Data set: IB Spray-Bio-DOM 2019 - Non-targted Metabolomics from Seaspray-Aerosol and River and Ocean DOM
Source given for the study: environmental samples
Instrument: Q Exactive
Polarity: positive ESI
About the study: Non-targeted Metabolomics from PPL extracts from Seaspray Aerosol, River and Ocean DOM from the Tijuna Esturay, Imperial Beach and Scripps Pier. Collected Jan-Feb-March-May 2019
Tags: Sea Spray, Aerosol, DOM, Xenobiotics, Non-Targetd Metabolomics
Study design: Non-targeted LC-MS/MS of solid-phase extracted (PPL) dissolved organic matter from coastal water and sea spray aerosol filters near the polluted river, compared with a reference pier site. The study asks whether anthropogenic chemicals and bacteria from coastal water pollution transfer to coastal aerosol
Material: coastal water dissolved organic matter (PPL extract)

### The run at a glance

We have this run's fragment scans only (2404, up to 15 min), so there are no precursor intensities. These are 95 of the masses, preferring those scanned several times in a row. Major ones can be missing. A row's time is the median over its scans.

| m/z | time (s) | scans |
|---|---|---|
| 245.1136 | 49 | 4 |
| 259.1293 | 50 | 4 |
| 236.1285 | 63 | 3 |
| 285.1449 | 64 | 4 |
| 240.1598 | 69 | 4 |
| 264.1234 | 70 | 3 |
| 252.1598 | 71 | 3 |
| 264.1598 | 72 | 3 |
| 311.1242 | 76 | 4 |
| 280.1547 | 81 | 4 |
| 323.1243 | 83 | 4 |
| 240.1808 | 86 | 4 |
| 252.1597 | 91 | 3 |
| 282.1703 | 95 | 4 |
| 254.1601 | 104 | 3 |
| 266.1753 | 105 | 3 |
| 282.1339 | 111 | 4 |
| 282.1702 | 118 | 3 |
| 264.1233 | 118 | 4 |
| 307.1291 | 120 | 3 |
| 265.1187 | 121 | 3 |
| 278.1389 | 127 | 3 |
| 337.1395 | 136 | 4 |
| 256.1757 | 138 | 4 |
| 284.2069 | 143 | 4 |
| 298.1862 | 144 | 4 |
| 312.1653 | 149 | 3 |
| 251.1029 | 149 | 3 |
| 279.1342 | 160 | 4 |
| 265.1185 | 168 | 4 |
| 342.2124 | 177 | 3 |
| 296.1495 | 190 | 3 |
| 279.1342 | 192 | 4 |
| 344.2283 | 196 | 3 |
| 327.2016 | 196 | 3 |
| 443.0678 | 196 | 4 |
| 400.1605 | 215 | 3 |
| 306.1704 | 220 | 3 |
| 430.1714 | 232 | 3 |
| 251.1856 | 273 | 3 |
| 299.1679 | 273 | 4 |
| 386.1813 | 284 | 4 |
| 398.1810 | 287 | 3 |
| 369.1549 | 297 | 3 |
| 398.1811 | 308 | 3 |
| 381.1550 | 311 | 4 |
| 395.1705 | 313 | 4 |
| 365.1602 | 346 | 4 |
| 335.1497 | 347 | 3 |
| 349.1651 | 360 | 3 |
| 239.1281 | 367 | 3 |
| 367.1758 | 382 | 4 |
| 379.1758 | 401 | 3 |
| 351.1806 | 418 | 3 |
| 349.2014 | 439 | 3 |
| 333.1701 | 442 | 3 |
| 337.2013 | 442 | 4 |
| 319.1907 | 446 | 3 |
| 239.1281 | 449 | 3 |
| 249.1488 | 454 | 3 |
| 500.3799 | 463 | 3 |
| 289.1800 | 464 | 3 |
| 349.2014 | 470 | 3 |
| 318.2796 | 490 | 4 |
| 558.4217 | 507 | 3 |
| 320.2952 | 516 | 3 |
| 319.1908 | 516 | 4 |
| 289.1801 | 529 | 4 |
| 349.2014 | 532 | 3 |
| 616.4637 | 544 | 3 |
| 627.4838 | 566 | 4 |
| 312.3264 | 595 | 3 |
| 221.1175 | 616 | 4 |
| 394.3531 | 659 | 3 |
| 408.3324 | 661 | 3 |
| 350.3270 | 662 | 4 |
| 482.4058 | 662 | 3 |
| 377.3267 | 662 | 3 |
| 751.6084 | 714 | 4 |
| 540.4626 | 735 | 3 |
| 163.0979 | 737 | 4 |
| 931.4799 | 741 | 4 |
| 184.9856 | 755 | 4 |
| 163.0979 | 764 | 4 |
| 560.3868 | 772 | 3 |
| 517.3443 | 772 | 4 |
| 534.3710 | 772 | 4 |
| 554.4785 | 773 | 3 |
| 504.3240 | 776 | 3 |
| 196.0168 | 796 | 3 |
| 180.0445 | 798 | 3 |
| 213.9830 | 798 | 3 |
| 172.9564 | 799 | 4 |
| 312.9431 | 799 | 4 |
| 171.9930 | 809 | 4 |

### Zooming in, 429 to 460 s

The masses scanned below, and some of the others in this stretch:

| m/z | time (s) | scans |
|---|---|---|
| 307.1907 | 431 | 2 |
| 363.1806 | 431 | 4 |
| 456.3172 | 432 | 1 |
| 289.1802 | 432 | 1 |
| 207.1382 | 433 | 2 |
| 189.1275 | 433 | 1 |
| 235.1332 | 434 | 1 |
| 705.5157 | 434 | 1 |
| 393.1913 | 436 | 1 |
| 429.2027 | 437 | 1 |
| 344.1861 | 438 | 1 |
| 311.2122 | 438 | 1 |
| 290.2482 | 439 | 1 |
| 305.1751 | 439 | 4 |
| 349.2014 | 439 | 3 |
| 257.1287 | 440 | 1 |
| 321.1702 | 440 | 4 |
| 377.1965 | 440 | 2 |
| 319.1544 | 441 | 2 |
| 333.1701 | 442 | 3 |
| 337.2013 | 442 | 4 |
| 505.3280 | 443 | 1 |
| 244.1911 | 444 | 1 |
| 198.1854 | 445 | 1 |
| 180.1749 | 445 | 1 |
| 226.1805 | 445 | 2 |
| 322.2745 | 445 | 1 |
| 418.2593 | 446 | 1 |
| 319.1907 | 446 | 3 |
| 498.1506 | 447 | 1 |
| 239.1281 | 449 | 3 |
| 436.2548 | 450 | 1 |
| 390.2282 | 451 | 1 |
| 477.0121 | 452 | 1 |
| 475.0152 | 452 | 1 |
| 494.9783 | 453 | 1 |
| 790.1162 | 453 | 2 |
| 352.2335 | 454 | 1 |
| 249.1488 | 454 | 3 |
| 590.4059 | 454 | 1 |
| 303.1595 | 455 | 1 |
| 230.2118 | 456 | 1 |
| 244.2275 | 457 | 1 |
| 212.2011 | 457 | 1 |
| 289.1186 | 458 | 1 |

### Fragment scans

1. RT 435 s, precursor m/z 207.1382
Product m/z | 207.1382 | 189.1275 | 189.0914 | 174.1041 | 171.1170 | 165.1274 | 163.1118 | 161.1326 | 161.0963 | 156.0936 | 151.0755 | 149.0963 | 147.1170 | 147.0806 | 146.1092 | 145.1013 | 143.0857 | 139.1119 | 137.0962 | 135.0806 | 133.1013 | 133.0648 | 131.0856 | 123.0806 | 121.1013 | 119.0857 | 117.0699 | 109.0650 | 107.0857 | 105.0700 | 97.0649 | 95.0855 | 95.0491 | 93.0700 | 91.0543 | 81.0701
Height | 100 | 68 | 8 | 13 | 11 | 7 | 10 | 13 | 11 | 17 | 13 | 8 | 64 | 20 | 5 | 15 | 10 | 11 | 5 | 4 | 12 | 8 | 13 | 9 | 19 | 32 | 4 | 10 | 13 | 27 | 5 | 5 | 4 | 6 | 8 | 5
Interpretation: Composition C13H19O2+; not identified further.
Peak assignments:
  207.1382 = C13H19O2+ precursor
  189.1275 = C13H17O+ (H2O lost)
  174.1041 = C12H14O+•
  171.1170 = C13H15+ (2 H2O lost)
  165.1274 = C11H17O+ (C2H2O lost)
  163.1118 = C11H15O+ (C2H4O lost)
  161.1326 = C12H17+ (CH2O2 lost)
  161.0963 = C11H13O+ (C2H6O lost)
  156.0936 = C12H12+•
  151.0755 = C9H11O2+ (C4H8 lost)
  149.0963 = C10H13O+ (C3H6O lost)
  147.1170 = C11H15+ (C2H4O2 lost)
  147.0806 = C10H11O+ (C3H8O lost)
  145.1013 = C11H13+ (C2H6O2 lost)
  143.0857 = C11H11+
  139.1119 = C9H15O+ (C4H4O lost)
  137.0962 = C9H13O+ (C4H6O lost)
  135.0806 = C9H11O+ (C4H8O lost)
  133.1013 = C10H13+ (C3H6O2 lost)
  133.0648 = C9H9O+ (C4H10O lost)
  131.0856 = C10H11+ (C3H8O2 lost)
  123.0806 = C8H11O+ (C5H8O lost)
  121.1013 = C9H13+ (C4H6O2 lost)
  119.0857 = C9H11+ (C4H8O2 lost)
  117.0699 = C9H9+ (C4H10O2 lost)
  109.0650 = C7H9O+ (C6H10O lost)
  107.0857 = C8H11+ (C5H8O2 lost)
  105.0700 = C8H9+ (C5H10O2 lost)
  97.0649 = C6H9O+ (C7H10O lost)
  95.0855 = C7H11+ (C6H8O2 lost)
  95.0491 = C6H7O+ (C7H12O lost)
  93.0700 = C7H9+ (C6H10O2 lost)
  91.0543 = C7H7+ (C6H12O2 lost)
  81.0701 = C6H9+ (C7H10O2 lost)

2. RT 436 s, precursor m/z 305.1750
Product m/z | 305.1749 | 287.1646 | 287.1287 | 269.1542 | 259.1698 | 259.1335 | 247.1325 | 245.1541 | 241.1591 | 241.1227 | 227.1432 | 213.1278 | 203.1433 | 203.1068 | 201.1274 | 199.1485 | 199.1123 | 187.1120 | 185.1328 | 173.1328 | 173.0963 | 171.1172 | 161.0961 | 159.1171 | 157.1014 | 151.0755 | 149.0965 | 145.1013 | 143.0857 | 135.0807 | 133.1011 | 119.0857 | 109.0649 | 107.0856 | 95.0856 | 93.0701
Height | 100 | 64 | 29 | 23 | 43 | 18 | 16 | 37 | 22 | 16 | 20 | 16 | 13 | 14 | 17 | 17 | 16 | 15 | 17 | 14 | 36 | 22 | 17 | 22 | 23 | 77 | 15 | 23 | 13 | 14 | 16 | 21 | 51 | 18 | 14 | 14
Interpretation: Composition C18H25O4+; not identified further.
Peak assignments:
  305.1749 = C18H25O4+ precursor
  287.1646 = C18H23O3+ (H2O lost)
  269.1542 = C18H21O2+ (2 H2O lost)
  259.1698 = C17H23O2+ (CH2O2 lost)
  259.1335 = C16H19O3+ (C2H6O lost)
  247.1325 = C15H19O3+ (C3H6O lost)
  245.1541 = C16H21O2+ (C2H4O2 lost)
  241.1591 = C17H21O+ (CH2O2 + H2O lost)
  241.1227 = C16H17O2+
  227.1432 = C16H19O+ (C2H6O3 lost)
  213.1278 = C15H17O+ (C3H8O3 lost)
  203.1433 = C14H19O+ (C4H6O3 lost)
  203.1068 = C13H15O2+ (C5H10O2 lost)
  201.1274 = C14H17O+ (C4H8O3 lost)
  199.1485 = C15H19+ (C3H6O4 lost)
  199.1123 = C14H15O+ (C4H10O3 lost)
  187.1120 = C13H15O+ (C5H10O3 lost)
  185.1328 = C14H17+ (C4H8O4 lost)
  173.1328 = C13H17+ (C5H8O4 lost)
  173.0963 = C12H13O+ (C6H12O3 lost)
  171.1172 = C13H15+ (C5H10O4 lost)
  161.0961 = C11H13O+ (C7H12O3 lost)
  159.1171 = C12H15+ (C6H10O4 lost)
  157.1014 = C12H13+ (C6H12O4 lost)
  151.0755 = C9H11O2+ (C9H14O2 lost)
  149.0965 = C10H13O+ (C8H12O3 lost)
  145.1013 = C11H13+ (C7H12O4 lost)
  143.0857 = C11H11+ (C7H14O4 lost)
  135.0807 = C9H11O+ (C9H14O3 lost)
  133.1011 = C10H13+ (C8H12O4 lost)
  119.0857 = C9H11+ (C9H14O4 lost)
  109.0649 = C7H9O+ (C11H16O3 lost)
  107.0856 = C8H11+ (C10H14O4 lost)
  95.0856 = C7H11+
  93.0701 = C7H9+

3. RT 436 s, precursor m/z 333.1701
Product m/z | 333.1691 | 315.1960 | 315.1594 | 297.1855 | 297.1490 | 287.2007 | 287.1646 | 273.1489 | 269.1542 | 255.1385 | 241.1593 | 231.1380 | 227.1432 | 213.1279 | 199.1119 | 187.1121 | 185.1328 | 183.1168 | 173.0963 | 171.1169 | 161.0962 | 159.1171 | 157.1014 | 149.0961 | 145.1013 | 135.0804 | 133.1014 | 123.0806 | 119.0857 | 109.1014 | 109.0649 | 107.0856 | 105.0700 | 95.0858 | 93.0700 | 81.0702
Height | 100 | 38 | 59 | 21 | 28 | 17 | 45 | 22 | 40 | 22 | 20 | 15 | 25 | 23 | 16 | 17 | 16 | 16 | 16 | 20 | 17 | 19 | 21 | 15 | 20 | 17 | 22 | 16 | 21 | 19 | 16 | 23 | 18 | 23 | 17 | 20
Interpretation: Composition C19H25O5+; not identified further.
Peak assignments:
  333.1691 = C19H25O5+ precursor
  315.1594 = C19H23O4+ (H2O lost)
  297.1490 = C19H21O3+ (2 H2O lost)
  287.1646 = C18H23O3+ (CH2O2 lost)
  273.1489 = C17H21O3+ (C2H4O2 lost)
  269.1542 = C18H21O2+ (CH2O2 + H2O lost)
  255.1385 = C17H19O2+ (C2H6O3 lost)
  241.1593 = C17H21O+ (C2H4O4 lost)
  231.1380 = C15H19O2+ (C4H6O3 lost)
  227.1432 = C16H19O+ (C3H6O4 lost)
  213.1279 = C15H17O+ (C4H8O4 lost)
  199.1119 = C14H15O+ (C5H10O4 lost)
  187.1121 = C13H15O+ (C6H10O4 lost)
  185.1328 = C14H17+ (C5H8O5 lost)
  183.1168 = C14H15+ (C5H10O5 lost)
  173.0963 = C12H13O+ (C7H12O4 lost)
  171.1169 = C13H15+ (C6H10O5 lost)
  161.0962 = C11H13O+ (C8H12O4 lost)
  159.1171 = C12H15+ (C7H10O5 lost)
  157.1014 = C12H13+ (C7H12O5 lost)
  149.0961 = C10H13O+ (C9H12O4 lost)
  145.1013 = C11H13+ (C8H12O5 lost)
  135.0804 = C9H11O+ (C10H14O4 lost)
  133.1014 = C10H13+
  123.0806 = C8H11O+
  119.0857 = C9H11+
  109.1014 = C8H13+
  109.0649 = C7H9O+
  107.0856 = C8H11+
  105.0700 = C8H9+
  95.0858 = C7H11+
  93.0700 = C7H9+
  81.0702 = C6H9+

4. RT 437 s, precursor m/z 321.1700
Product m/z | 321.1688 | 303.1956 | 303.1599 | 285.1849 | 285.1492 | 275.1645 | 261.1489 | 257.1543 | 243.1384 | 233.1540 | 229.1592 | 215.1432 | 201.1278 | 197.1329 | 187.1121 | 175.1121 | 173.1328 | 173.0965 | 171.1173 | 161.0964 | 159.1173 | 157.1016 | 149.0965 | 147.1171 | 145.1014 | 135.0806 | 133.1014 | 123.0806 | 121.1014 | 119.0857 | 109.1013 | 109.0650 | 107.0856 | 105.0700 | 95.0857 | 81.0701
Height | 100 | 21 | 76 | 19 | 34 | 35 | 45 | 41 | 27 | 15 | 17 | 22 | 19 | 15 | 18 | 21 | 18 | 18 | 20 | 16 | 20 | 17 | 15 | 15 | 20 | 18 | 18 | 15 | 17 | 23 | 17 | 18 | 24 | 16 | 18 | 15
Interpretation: C18H25O5+; most likely C18H24O5 as [M+H]+. No structure assigned.
Peak assignments:
  321.1688 = C18H25O5+ precursor
  303.1599 = C18H23O4+ (H2O lost)
  285.1492 = C18H21O3+ (2 H2O lost)
  275.1645 = C17H23O3+ (CH2O2 lost)
  261.1489 = C16H21O3+ (C2H4O2 lost)
  257.1543 = C17H21O2+ (CH2O2 + H2O lost)
  243.1384 = C16H19O2+ (C2H6O3 lost)
  233.1540 = C15H21O2+ (C3H4O3 lost)
  229.1592 = C16H21O+ (C2H4O4 lost)
  215.1432 = C15H19O+ (C3H6O4 lost)
  201.1278 = C14H17O+ (C4H8O4 lost)
  197.1329 = C15H17+ (C3H8O5 lost)
  187.1121 = C13H15O+ (C5H10O4 lost)
  175.1121 = C12H15O+ (C6H10O4 lost)
  173.1328 = C13H17+ (C5H8O5 lost)
  173.0965 = C12H13O+ (C6H12O4 lost)
  171.1173 = C13H15+ (C5H10O5 lost)
  161.0964 = C11H13O+ (C7H12O4 lost)
  159.1173 = C12H15+ (C6H10O5 lost)
  157.1016 = C12H13+ (C6H12O5 lost)
  149.0965 = C10H13O+ (C8H12O4 lost)
  147.1171 = C11H15+ (C7H10O5 lost)
  145.1014 = C11H13+ (C7H12O5 lost)
  135.0806 = C9H11O+ (C9H14O4 lost)
  133.1014 = C10H13+ (C8H12O5 lost)
  123.0806 = C8H11O+ (C10H14O4 lost)
  121.1014 = C9H13+
  119.0857 = C9H11+
  109.1013 = C8H13+
  109.0650 = C7H9O+
  107.0856 = C8H11+
  105.0700 = C8H9+
  95.0857 = C7H11+
  81.0701 = C6H9+

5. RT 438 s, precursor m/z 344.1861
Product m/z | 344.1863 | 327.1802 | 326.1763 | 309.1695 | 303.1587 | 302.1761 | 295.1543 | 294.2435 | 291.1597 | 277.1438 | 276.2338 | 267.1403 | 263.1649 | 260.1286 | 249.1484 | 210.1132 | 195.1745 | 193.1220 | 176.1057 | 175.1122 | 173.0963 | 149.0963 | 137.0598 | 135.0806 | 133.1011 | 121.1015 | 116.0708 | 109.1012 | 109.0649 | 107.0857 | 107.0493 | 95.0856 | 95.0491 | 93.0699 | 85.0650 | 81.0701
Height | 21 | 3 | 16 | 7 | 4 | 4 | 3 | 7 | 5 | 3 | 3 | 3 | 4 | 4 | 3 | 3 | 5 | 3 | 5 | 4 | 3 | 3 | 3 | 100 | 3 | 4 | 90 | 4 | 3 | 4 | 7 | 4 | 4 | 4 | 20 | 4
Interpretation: Composition C20H26NO4+; not identified further.
Peak assignments:
  344.1863 = C20H26NO4+ precursor
  326.1763 = C20H24NO3+ (H2O lost)
  291.1597 = C17H23O4+ (C3H3N lost)
  263.1649 = C16H23O3+ (C4H3NO lost)
  260.1286 = C15H18NO3+ (C5H8O lost)
  135.0806 = C9H11O+
  116.0708 = C5H10NO2+
  107.0493 = C7H7O+
  85.0650 = C5H9O+

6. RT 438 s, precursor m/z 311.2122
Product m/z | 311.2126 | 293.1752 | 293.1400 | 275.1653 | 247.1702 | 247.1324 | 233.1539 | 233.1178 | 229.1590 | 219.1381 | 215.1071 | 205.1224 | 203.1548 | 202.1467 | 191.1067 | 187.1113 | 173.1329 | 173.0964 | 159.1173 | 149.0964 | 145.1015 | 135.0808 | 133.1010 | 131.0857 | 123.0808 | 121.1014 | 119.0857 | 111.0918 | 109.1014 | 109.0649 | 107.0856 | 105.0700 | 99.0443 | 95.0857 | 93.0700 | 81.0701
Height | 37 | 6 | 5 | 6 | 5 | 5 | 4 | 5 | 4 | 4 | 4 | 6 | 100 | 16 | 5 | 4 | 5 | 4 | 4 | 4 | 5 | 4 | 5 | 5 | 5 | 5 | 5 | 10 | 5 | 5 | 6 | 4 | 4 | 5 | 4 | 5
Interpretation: Composition C20H27N2O+; not identified further.
Peak assignments:
  311.2126 = C20H27N2O+ precursor
  203.1548 = C13H19N2+ (C7H8O lost)
  202.1467 = C13H18N2+•
  187.1113 = C13H15O+ (C7H12N2 lost)
  173.1329 = C13H17+ (C7H10N2O lost)
  159.1173 = C12H15+ (C8H12N2O lost)
  149.0964 = C10H13O+ (C10H14N2 lost)
  145.1015 = C11H13+ (C9H14N2O lost)
  135.0808 = C9H11O+ (C11H16N2 lost)
  133.1010 = C10H13+ (C10H14N2O lost)
  131.0857 = C10H11+ (C10H16N2O lost)
  123.0808 = C8H11O+ (C12H16N2 lost)
  121.1014 = C9H13+ (C11H14N2O lost)
  119.0857 = C9H11+ (C11H16N2O lost)
  111.0918 = C6H11N2+
  109.1014 = C8H13+
  109.0649 = C7H9O+
  107.0856 = C8H11+
  105.0700 = C8H9+
  95.0857 = C7H11+
  93.0700 = C7H9+
  81.0701 = C6H9+

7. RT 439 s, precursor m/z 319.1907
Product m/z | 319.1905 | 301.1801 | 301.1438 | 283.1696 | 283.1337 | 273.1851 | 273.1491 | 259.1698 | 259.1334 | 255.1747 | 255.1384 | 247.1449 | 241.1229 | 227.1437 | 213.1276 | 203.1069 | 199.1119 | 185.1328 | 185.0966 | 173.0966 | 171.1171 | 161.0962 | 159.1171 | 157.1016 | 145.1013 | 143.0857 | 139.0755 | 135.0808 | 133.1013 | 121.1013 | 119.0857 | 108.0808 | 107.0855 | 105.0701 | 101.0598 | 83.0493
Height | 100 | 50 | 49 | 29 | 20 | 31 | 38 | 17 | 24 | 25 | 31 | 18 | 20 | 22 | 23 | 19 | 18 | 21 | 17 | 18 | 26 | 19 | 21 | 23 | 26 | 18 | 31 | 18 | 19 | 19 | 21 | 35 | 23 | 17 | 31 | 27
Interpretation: Composition C19H27O4+; not identified further.
Peak assignments:
  319.1905 = C19H27O4+ precursor
  301.1801 = C19H25O3+ (H2O lost)
  283.1696 = C19H23O2+ (2 H2O lost)
  273.1851 = C18H25O2+ (CH2O2 lost)
  273.1491 = C17H21O3+ (C2H6O lost)
  259.1698 = C17H23O2+ (C2H4O2 lost)
  259.1334 = C16H19O3+ (C3H8O lost)
  255.1747 = C18H23O+ (CH2O2 + H2O lost)
  255.1384 = C17H19O2+
  241.1229 = C16H17O2+
  227.1437 = C16H19O+ (C3H8O3 lost)
  213.1276 = C15H17O+ (C4H10O3 lost)
  203.1069 = C13H15O2+ (C6H12O2 lost)
  199.1119 = C14H15O+ (C5H12O3 lost)
  185.1328 = C14H17+ (C5H10O4 lost)
  185.0966 = C13H13O+ (C6H14O3 lost)
  173.0966 = C12H13O+ (C7H14O3 lost)
  171.1171 = C13H15+ (C6H12O4 lost)
  161.0962 = C11H13O+ (C8H14O3 lost)
  159.1171 = C12H15+ (C7H12O4 lost)
  157.1016 = C12H13+ (C7H14O4 lost)
  145.1013 = C11H13+ (C8H14O4 lost)
  143.0857 = C11H11+ (C8H16O4 lost)
  139.0755 = C8H11O2+ (C11H16O2 lost)
  135.0808 = C9H11O+ (C10H16O3 lost)
  133.1013 = C10H13+ (C9H14O4 lost)
  121.1013 = C9H13+ (C10H14O4 lost)
  119.0857 = C9H11+
  107.0855 = C8H11+
  105.0701 = C8H9+
  101.0598 = C5H9O2+
  83.0493 = C5H7O+

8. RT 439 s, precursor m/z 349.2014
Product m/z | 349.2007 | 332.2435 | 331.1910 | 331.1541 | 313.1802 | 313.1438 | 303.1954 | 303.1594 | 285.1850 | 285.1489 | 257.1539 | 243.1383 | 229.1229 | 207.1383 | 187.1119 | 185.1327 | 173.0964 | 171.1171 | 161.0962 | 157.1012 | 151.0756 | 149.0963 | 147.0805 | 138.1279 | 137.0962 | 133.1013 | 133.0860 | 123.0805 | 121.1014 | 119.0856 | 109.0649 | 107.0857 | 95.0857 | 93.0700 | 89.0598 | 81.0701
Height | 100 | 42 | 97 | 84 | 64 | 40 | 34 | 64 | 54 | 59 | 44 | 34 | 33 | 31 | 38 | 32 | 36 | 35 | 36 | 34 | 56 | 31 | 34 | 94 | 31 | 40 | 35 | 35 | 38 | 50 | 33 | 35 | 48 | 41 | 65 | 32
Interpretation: C20H29O5+; most likely C20H28O5 as [M+H]+. No structure assigned.
Peak assignments:
  349.2007 = C20H29O5+ precursor
  331.1910 = C20H27O4+ (H2O lost)
  313.1802 = C20H25O3+ (2 H2O lost)
  303.1954 = C19H27O3+ (CH2O2 lost)
  303.1594 = C18H23O4+ (C2H6O lost)
  285.1850 = C19H25O2+ (CH2O2 + H2O lost)
  285.1489 = C18H21O3+
  257.1539 = C17H21O2+ (C3H8O3 lost)
  243.1383 = C16H19O2+ (C4H10O3 lost)
  229.1229 = C15H17O2+ (C5H12O3 lost)
  207.1383 = C13H19O2+ (C7H10O3 lost)
  187.1119 = C13H15O+ (C7H14O4 lost)
  185.1327 = C14H17+ (C6H12O5 lost)
  173.0964 = C12H13O+ (C8H16O4 lost)
  171.1171 = C13H15+ (C7H14O5 lost)
  161.0962 = C11H13O+ (C9H16O4 lost)
  157.1012 = C12H13+ (C8H16O5 lost)
  151.0756 = C9H11O2+ (C11H18O3 lost)
  149.0963 = C10H13O+
  147.0805 = C10H11O+
  137.0962 = C9H13O+
  133.1013 = C10H13+
  123.0805 = C8H11O+
  121.1014 = C9H13+
  119.0856 = C9H11+
  109.0649 = C7H9O+
  107.0857 = C8H11+
  95.0857 = C7H11+
  93.0700 = C7H9+
  81.0701 = C6H9+

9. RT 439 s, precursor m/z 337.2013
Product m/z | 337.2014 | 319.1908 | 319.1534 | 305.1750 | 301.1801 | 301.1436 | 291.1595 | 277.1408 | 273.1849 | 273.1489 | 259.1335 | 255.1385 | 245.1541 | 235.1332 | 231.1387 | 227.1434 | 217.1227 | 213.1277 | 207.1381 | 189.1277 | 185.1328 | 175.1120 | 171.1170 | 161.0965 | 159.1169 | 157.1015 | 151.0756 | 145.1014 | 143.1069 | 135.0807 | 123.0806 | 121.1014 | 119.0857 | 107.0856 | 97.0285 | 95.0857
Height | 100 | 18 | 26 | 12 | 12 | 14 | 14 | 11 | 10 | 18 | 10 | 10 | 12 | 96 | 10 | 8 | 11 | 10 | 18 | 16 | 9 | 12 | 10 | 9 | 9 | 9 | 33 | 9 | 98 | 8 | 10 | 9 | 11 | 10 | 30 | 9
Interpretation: Composition C19H29O5+; not identified further.
Peak assignments:
  337.2014 = C19H29O5+ precursor
  319.1908 = C19H27O4+ (H2O lost)
  305.1750 = C18H25O4+ (CH4O lost)
  301.1801 = C19H25O3+ (2 H2O lost)
  291.1595 = C17H23O4+ (C2H6O lost)
  273.1849 = C18H25O2+ (CH2O2 + H2O lost)
  273.1489 = C17H21O3+
  259.1335 = C16H19O3+
  255.1385 = C17H19O2+
  245.1541 = C16H21O2+ (C3H8O3 lost)
  235.1332 = C14H19O3+ (C5H10O2 lost)
  231.1387 = C15H19O2+ (C4H10O3 lost)
  227.1434 = C16H19O+
  217.1227 = C14H17O2+ (C5H12O3 lost)
  207.1381 = C13H19O2+ (C6H10O3 lost)
  189.1277 = C13H17O+ (C6H12O4 lost)
  185.1328 = C14H17+ (C5H12O5 lost)
  175.1120 = C12H15O+ (C7H14O4 lost)
  171.1170 = C13H15+ (C6H14O5 lost)
  161.0965 = C11H13O+ (C8H16O4 lost)
  159.1169 = C12H15+ (C7H14O5 lost)
  157.1015 = C12H13+ (C7H16O5 lost)
  151.0756 = C9H11O2+ (C10H18O3 lost)
  145.1014 = C11H13+ (C8H16O5 lost)
  143.1069 = C8H15O2+ (C11H14O3 lost)
  135.0807 = C9H11O+
  123.0806 = C8H11O+
  121.1014 = C9H13+
  119.0857 = C9H11+
  107.0856 = C8H11+
  97.0285 = C5H5O2+
  95.0857 = C7H11+

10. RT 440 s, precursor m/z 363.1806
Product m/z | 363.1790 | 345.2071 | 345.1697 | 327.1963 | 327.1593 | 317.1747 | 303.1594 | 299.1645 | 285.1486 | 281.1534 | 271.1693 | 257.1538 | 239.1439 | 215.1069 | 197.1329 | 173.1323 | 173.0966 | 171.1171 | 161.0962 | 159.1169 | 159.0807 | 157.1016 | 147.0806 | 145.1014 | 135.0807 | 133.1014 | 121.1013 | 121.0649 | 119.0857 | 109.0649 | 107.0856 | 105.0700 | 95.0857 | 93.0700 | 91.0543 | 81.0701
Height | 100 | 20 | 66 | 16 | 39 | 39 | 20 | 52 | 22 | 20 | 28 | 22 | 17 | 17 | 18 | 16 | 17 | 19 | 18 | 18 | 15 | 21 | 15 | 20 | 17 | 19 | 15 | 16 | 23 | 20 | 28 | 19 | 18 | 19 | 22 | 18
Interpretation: C20H27O6+; most likely C20H26O6 as [M+H]+. No structure assigned.
Peak assignments:
  363.1790 = C20H27O6+ precursor
  345.1697 = C20H25O5+ (H2O lost)
  327.1593 = C20H23O4+ (2 H2O lost)
  317.1747 = C19H25O4+ (CH2O2 lost)
  303.1594 = C18H23O4+ (C2H4O2 lost)
  299.1645 = C19H23O3+ (CH2O2 + H2O lost)
  285.1486 = C18H21O3+ (C2H6O3 lost)
  281.1534 = C19H21O2+
  271.1693 = C18H23O2+ (C2H4O4 lost)
  257.1538 = C17H21O2+ (C3H6O4 lost)
  239.1439 = C17H19O+ (C3H8O5 lost)
  215.1069 = C14H15O2+ (C6H12O4 lost)
  197.1329 = C15H17+ (C5H10O6 lost)
  173.1323 = C13H17+ (C7H10O6 lost)
  173.0966 = C12H13O+ (C8H14O5 lost)
  171.1171 = C13H15+ (C7H12O6 lost)
  161.0962 = C11H13O+
  159.1169 = C12H15+
  159.0807 = C11H11O+
  157.1016 = C12H13+
  147.0806 = C10H11O+
  145.1014 = C11H13+
  135.0807 = C9H11O+
  133.1014 = C10H13+
  121.1013 = C9H13+
  121.0649 = C8H9O+
  119.0857 = C9H11+
  109.0649 = C7H9O+
  107.0856 = C8H11+
  105.0700 = C8H9+
  95.0857 = C7H11+
  93.0700 = C7H9+
  91.0543 = C7H7+
  81.0701 = C6H9+

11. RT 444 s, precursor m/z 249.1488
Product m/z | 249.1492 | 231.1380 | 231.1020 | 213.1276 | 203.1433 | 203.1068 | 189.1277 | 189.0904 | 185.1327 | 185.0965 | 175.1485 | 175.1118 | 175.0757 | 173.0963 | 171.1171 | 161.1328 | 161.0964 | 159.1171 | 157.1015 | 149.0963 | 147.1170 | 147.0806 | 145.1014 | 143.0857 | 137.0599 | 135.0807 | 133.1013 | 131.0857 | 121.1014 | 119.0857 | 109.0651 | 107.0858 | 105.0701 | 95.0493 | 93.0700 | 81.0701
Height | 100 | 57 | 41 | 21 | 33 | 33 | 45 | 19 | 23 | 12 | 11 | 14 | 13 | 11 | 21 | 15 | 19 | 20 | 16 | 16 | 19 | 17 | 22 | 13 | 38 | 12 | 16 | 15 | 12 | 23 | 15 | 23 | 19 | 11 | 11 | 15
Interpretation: C15H21O3+; most likely C15H20O3 as [M+H]+. No structure assigned.
Peak assignments:
  249.1492 = C15H21O3+ precursor
  231.1380 = C15H19O2+ (H2O lost)
  213.1276 = C15H17O+ (2 H2O lost)
  203.1433 = C14H19O+ (CH2O2 lost)
  203.1068 = C13H15O2+ (C2H6O lost)
  189.1277 = C13H17O+ (C2H4O2 lost)
  189.0904 = C12H13O2+ (C3H8O lost)
  185.1327 = C14H17+ (CH2O2 + H2O lost)
  185.0965 = C13H13O+
  175.1485 = C13H19+ (C2H2O3 lost)
  175.1118 = C12H15O+ (C3H6O2 lost)
  175.0757 = C11H11O2+ (C4H10O lost)
  173.0963 = C12H13O+ (C3H8O2 lost)
  171.1171 = C13H15+ (C2H6O3 lost)
  161.1328 = C12H17+ (C3H4O3 lost)
  161.0964 = C11H13O+ (C4H8O2 lost)
  159.1171 = C12H15+ (C3H6O3 lost)
  157.1015 = C12H13+ (C3H8O3 lost)
  149.0963 = C10H13O+ (C5H8O2 lost)
  147.1170 = C11H15+ (C4H6O3 lost)
  147.0806 = C10H11O+ (C5H10O2 lost)
  145.1014 = C11H13+ (C4H8O3 lost)
  143.0857 = C11H11+ (C4H10O3 lost)
  137.0599 = C8H9O2+ (C7H12O lost)
  135.0807 = C9H11O+ (C6H10O2 lost)
  133.1013 = C10H13+ (C5H8O3 lost)
  131.0857 = C10H11+ (C5H10O3 lost)
  121.1014 = C9H13+ (C6H8O3 lost)
  119.0857 = C9H11+ (C6H10O3 lost)
  109.0651 = C7H9O+ (C8H12O2 lost)
  107.0858 = C8H11+ (C7H10O3 lost)
  105.0701 = C8H9+ (C7H12O3 lost)
  95.0493 = C6H7O+ (C9H14O2 lost)
  93.0700 = C7H9+ (C8H12O3 lost)
  81.0701 = C6H9+ (C9H12O3 lost)

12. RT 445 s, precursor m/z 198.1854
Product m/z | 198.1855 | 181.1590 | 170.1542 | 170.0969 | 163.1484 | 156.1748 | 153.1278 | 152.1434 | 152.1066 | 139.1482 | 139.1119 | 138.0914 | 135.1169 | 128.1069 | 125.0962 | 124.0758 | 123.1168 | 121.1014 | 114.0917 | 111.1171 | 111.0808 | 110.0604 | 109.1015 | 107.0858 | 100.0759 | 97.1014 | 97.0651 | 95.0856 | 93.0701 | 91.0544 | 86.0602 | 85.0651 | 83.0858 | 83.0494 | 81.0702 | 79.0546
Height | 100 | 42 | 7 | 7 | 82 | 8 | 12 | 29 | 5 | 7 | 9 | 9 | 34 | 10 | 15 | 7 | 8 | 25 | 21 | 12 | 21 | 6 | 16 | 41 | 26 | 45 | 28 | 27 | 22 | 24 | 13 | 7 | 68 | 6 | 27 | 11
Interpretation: Level 3: related to the [M+H-H2O]+ ion of 3-hydroxylauric acid, CCCCCCCCCC(O)CC(=O)O, with +HN -O (-0.9840 Da). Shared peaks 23, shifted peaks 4. That gives C12H24NO+. Reads as O replaced by NH (such as acid to amide). Treat the relationship as a lead only.
Peak assignments:
  198.1855 = C12H24NO+ precursor
  181.1590 = C12H21O+ (NH3 lost)
  163.1484 = C12H19+ (H2O + NH3 lost)
  139.1482 = C10H19+ (C2H5NO lost)
  139.1119 = C9H15O+ (C3H9N lost)
  135.1169 = C10H15+
  128.1069 = C7H14NO+ (C5H10 lost)
  125.0962 = C8H13O+ (C4H11N lost)
  123.1168 = C9H15+ (C3H9NO lost)
  121.1014 = C9H13+
  114.0917 = C6H12NO+ (C6H12 lost)
  111.1171 = C8H15+ (C4H9NO lost)
  111.0808 = C7H11O+ (C5H13N lost)
  109.1015 = C8H13+ (C4H11NO lost)
  107.0858 = C8H11+
  100.0759 = C5H10NO+ (C7H14 lost)
  97.1014 = C7H13+ (C5H11NO lost)
  97.0651 = C6H9O+ (C6H15N lost)
  95.0856 = C7H11+ (C5H13NO lost)
  93.0701 = C7H9+
  86.0602 = C4H8NO+ (C8H16 lost)
  85.0651 = C5H9O+ (C7H15N lost)
  83.0858 = C6H11+ (C6H13NO lost)
  83.0494 = C5H7O+ (C7H17N lost)
  81.0702 = C6H9+ (C6H15NO lost)
  79.0546 = C6H7+

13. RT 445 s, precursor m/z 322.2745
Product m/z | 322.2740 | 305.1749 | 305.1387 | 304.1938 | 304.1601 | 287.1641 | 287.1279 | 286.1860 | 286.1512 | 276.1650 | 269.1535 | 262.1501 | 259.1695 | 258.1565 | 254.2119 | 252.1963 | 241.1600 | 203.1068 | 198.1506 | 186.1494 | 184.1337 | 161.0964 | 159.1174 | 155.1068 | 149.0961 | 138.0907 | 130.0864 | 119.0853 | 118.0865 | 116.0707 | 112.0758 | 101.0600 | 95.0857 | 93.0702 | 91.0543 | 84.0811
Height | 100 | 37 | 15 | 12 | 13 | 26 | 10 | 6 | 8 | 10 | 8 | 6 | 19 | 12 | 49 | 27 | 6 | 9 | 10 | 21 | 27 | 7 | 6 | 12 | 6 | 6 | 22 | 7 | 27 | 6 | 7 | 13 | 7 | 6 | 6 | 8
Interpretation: Composition C20H36NO2+; not identified further.
Peak assignments:
  322.2740 = C20H36NO2+ precursor
  254.2119 = C15H28NO2+ (C5H8 lost)
  252.1963 = C15H26NO2+ (C5H10 lost)
  186.1494 = C10H20NO2+ (C10H16 lost)
  184.1337 = C10H18NO2+ (C10H18 lost)
  161.0964 = C11H13O+
  159.1174 = C12H15+
  155.1068 = C9H15O2+ (C11H21N lost)
  149.0961 = C10H13O+ (C10H23NO lost)
  138.0907 = C8H12NO+ (C12H24O lost)
  130.0864 = C6H12NO2+ (C14H24 lost)
  119.0853 = C9H11+
  118.0865 = C5H12NO2+
  116.0707 = C5H10NO2+
  112.0758 = C6H10NO+
  101.0600 = C5H9O2+
  95.0857 = C7H11+
  93.0702 = C7H9+
  91.0543 = C7H7+
  84.0811 = C5H10N+

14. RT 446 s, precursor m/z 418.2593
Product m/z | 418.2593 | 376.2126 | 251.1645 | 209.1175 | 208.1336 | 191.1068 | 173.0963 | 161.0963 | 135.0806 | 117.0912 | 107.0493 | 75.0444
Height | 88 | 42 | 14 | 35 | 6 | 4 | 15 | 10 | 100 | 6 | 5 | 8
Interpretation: Composition C24H36NO5+; not identified further. Likely class: Benzene and substituted derivatives.
Peak assignments:
  418.2593 = C24H36NO5+ precursor
  376.2126 = C21H30NO5+ (C3H6 lost)
  251.1645 = C15H23O3+ (C9H13NO2 lost)
  209.1175 = C12H17O3+
  208.1336 = C12H18NO2+
  191.1068 = C12H15O2+
  173.0963 = C12H13O+
  161.0963 = C11H13O+
  135.0806 = C9H11O+
  117.0912 = C6H13O2+
  107.0493 = C7H7O+
  75.0444 = C3H7O2+

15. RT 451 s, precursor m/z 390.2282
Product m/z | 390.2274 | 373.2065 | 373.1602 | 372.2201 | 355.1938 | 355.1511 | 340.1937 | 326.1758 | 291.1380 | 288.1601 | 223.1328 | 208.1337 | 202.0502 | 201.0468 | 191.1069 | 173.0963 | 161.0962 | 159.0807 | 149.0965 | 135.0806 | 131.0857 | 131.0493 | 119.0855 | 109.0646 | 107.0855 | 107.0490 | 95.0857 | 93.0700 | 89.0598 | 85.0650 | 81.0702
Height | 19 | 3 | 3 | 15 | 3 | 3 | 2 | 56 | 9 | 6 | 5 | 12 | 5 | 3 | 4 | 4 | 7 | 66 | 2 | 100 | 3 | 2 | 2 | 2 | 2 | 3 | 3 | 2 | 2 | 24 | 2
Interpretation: Composition C22H32NO5+; not identified further.
Peak assignments:
  390.2274 = C22H32NO5+ precursor
  326.1758 = C20H24NO3+
  291.1380 = C20H19O2+
  288.1601 = C17H22NO3+ (C5H10O2 lost)
  223.1328 = C13H19O3+ (C9H13NO2 lost)
  208.1337 = C12H18NO2+ (C10H14O3 lost)
  202.0502 = C11H8NO3+ (C11H24O2 lost)
  173.0963 = C12H13O+
  161.0962 = C11H13O+
  159.0807 = C11H11O+
  135.0806 = C9H11O+
  85.0650 = C5H9O+

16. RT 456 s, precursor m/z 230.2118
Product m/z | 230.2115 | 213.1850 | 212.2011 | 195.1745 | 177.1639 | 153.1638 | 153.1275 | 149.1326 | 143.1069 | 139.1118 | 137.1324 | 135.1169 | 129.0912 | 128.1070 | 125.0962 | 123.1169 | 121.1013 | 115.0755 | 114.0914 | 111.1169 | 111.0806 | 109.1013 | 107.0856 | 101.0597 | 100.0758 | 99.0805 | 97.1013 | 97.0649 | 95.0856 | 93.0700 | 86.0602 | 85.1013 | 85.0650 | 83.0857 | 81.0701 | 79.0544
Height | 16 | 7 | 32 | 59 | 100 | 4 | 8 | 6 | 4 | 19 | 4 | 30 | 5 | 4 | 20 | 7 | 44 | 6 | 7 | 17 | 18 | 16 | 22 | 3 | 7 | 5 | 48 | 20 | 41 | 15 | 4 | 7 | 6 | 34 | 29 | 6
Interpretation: Composition C13H28NO2+; not identified further.
Peak assignments:
  230.2115 = C13H28NO2+ precursor
  213.1850 = C13H25O2+ (NH3 lost)
  212.2011 = C13H26NO+ (H2O lost)
  195.1745 = C13H23O+ (H2O + NH3 lost)
  177.1639 = C13H21+ (2 H2O + NH3 lost)
  153.1275 = C10H17O+
  149.1326 = C11H17+
  137.1324 = C10H17+
  135.1169 = C10H15+
  129.0912 = C7H13O2+ (C6H15N lost)
  125.0962 = C8H13O+
  123.1169 = C9H15+
  121.1013 = C9H13+
  115.0755 = C6H11O2+ (C7H17N lost)
  114.0914 = C6H12NO+ (C7H16O lost)
  111.1169 = C8H15+ (C5H13NO2 lost)
  111.0806 = C7H11O+
  109.1013 = C8H13+
  107.0856 = C8H11+
  100.0758 = C5H10NO+ (C8H18O lost)
  99.0805 = C6H11O+ (C7H17NO lost)
  97.1013 = C7H13+ (C6H15NO2 lost)
  97.0649 = C6H9O+
  95.0856 = C7H11+
  93.0700 = C7H9+
  85.1013 = C6H13+ (C7H15NO2 lost)
  85.0650 = C5H9O+ (C8H19NO lost)
  83.0857 = C6H11+ (C7H17NO2 lost)
  81.0701 = C6H9+
  79.0544 = C6H7+

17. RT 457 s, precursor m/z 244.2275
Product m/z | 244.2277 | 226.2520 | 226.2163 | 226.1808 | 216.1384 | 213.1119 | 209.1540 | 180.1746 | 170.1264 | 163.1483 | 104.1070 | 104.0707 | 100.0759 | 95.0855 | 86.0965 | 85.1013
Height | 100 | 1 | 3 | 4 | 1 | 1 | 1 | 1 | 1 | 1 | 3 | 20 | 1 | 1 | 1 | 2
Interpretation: C14H30NO2+; most likely C14H29NO2 as [M+H]+. No structure assigned.
Peak assignments:
  244.2277 = C14H30NO2+ precursor
  226.2163 = C14H28NO+ (H2O lost)
  180.1746 = C12H22N+
  104.1070 = C5H14NO+ (C9H16O lost)
  104.0707 = C4H10NO2+ (C10H20 lost)
  86.0965 = C5H12N+ (C9H18O2 lost)
  85.1013 = C6H13+ (C8H17NO2 lost)
Ranked candidates for C14H29NO2 [M+H]+:
  CCCCCCCCC(C)NCCCC(=O)O (0.16)
  something else (0.84)

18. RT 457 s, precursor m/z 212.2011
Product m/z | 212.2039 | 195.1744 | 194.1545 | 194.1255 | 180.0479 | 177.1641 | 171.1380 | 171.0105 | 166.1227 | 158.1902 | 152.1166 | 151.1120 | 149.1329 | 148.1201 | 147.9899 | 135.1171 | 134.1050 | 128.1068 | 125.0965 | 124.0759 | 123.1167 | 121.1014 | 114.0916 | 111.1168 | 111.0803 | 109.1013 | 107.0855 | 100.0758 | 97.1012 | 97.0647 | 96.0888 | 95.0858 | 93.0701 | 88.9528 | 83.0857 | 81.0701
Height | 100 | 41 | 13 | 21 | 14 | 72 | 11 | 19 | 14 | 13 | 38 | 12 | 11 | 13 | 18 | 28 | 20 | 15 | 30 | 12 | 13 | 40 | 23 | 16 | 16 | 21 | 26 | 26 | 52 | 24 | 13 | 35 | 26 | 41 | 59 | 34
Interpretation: Composition C13H26NO+; not identified further.
Peak assignments:
  195.1744 = C13H23O+ (NH3 lost)
  177.1641 = C13H21+ (H2O + NH3 lost)
  158.1902 = C10H24N+ (C3H2O lost)
  149.1329 = C11H17+
  135.1171 = C10H15+
  128.1068 = C7H14NO+ (C6H12 lost)
  125.0965 = C8H13O+ (C5H13N lost)
  123.1167 = C9H15+ (C4H11NO lost)
  114.0916 = C6H12NO+ (C7H14 lost)
  111.1168 = C8H15+ (C5H11NO lost)
  111.0803 = C7H11O+ (C6H15N lost)
  109.1013 = C8H13+ (C5H13NO lost)
  107.0855 = C8H11+
  100.0758 = C5H10NO+ (C8H16 lost)
  97.1012 = C7H13+ (C6H13NO lost)
  97.0647 = C6H9O+ (C7H17N lost)
  95.0858 = C7H11+ (C6H15NO lost)
  93.0701 = C7H9+
  83.0857 = C6H11+ (C7H15NO lost)
  81.0701 = C6H9+ (C7H17NO lost)

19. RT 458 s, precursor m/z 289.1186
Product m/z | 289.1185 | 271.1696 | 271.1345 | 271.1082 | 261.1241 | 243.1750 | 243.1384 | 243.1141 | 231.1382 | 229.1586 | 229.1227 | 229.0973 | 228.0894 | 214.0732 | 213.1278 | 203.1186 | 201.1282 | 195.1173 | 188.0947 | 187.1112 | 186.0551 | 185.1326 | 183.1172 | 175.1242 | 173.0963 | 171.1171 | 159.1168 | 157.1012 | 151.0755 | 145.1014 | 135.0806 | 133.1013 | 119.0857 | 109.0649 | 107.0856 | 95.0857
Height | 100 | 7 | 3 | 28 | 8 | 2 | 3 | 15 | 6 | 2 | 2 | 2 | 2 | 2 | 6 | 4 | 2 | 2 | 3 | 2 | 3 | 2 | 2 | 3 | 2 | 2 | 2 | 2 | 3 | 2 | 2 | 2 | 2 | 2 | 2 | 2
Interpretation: C15H17N2O4+; most likely C15H16N2O4 as [M+H]+. No structure assigned.
Peak assignments:
  289.1185 = C15H17N2O4+ precursor
  271.1082 = C15H15N2O3+ (H2O lost)
  261.1241 = C14H17N2O3+ (CO lost)
  243.1141 = C14H15N2O2+ (CH2O2 lost)
  229.0973 = C13H13N2O2+ (C2H4O2 lost)
  203.1186 = C12H15N2O+ (C3H2O3 lost)
  201.1282 = C14H17O+ (CN2O3 lost)
  188.0947 = C11H12N2O+•
  187.1112 = C13H15O+ (C2H2N2O3 lost)
  186.0551 = C11H8NO2+ (C4H9NO2 lost)
  185.1326 = C14H17+ (CN2O4 lost)
  183.1172 = C14H15+ (CH2N2O4 lost)
  173.0963 = C12H13O+ (C3H4N2O3 lost)
  171.1171 = C13H15+ (C2H2N2O4 lost)
  159.1168 = C12H15+ (C3H2N2O4 lost)
  157.1012 = C12H13+ (C3H4N2O4 lost)
  151.0755 = C9H11O2+ (C6H6N2O2 lost)
  145.1014 = C11H13+ (C4H4N2O4 lost)
  135.0806 = C9H11O+ (C6H6N2O3 lost)
  133.1013 = C10H13+ (C5H4N2O4 lost)
  119.0857 = C9H11+ (C6H6N2O4 lost)
  109.0649 = C7H9O+ (C8H8N2O3 lost)
  107.0856 = C8H11+ (C7H6N2O4 lost)
  95.0857 = C7H11+ (C8H6N2O4 lost)

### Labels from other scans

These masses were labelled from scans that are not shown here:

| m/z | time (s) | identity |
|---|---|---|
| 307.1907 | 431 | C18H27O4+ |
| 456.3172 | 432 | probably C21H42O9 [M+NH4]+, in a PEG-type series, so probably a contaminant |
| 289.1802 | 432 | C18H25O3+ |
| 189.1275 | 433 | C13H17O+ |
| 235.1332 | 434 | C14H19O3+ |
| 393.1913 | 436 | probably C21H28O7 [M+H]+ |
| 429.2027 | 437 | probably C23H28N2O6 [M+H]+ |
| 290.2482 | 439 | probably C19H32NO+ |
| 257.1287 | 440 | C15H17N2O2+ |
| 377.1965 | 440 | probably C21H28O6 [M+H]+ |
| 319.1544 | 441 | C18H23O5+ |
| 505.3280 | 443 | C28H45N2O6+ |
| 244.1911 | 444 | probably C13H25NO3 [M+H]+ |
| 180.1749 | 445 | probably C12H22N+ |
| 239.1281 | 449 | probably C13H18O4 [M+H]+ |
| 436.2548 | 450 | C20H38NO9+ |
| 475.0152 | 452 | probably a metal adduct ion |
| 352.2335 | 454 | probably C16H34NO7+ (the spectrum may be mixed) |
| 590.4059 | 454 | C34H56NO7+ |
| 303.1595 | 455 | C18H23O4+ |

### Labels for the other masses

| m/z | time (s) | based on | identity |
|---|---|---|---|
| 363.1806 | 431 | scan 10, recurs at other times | probably C20H26O6 [M+H]+ (perhaps background, or a peak's tail) |
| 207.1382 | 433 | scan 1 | C13H19O2+ |
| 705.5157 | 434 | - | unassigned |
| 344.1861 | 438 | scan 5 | C20H26NO4+ |
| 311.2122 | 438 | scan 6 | C20H27N2O+ |
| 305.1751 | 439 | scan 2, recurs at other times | C18H25O4+ (perhaps background, or a peak's tail) |
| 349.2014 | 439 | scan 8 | probably C20H28O5 [M+H]+ |
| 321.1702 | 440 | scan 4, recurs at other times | probably C18H24O5 [M+H]+ (perhaps background, or a peak's tail) |
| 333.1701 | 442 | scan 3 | C19H25O5+ |
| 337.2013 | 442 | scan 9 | C19H29O5+ |
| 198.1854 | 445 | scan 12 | C12H24NO+ |
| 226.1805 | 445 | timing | probably [M+H-H2O]+ of the molecule that gives 244.1911 (C13H25NO3) |
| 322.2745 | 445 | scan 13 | C20H36NO2+ |
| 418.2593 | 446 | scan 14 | C24H36NO5+ |
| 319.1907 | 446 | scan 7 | C19H27O4+ |
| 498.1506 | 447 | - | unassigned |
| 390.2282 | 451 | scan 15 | C22H32NO5+ |
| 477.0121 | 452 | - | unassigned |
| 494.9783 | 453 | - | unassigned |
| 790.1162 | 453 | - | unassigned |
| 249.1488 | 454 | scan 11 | probably C15H20O3 [M+H]+ |
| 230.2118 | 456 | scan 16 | C13H28NO2+ |
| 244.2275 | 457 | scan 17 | probably C14H29NO2 [M+H]+ |
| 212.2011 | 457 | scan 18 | C13H26NO+ |
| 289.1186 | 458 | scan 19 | probably C15H16N2O4 [M+H]+ |

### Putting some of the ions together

- At 444 s, 2 masses probably come from one molecule, C13H25NO3: 244.1911 [M+H]+ and 226.1805 [M+H-H2O]+.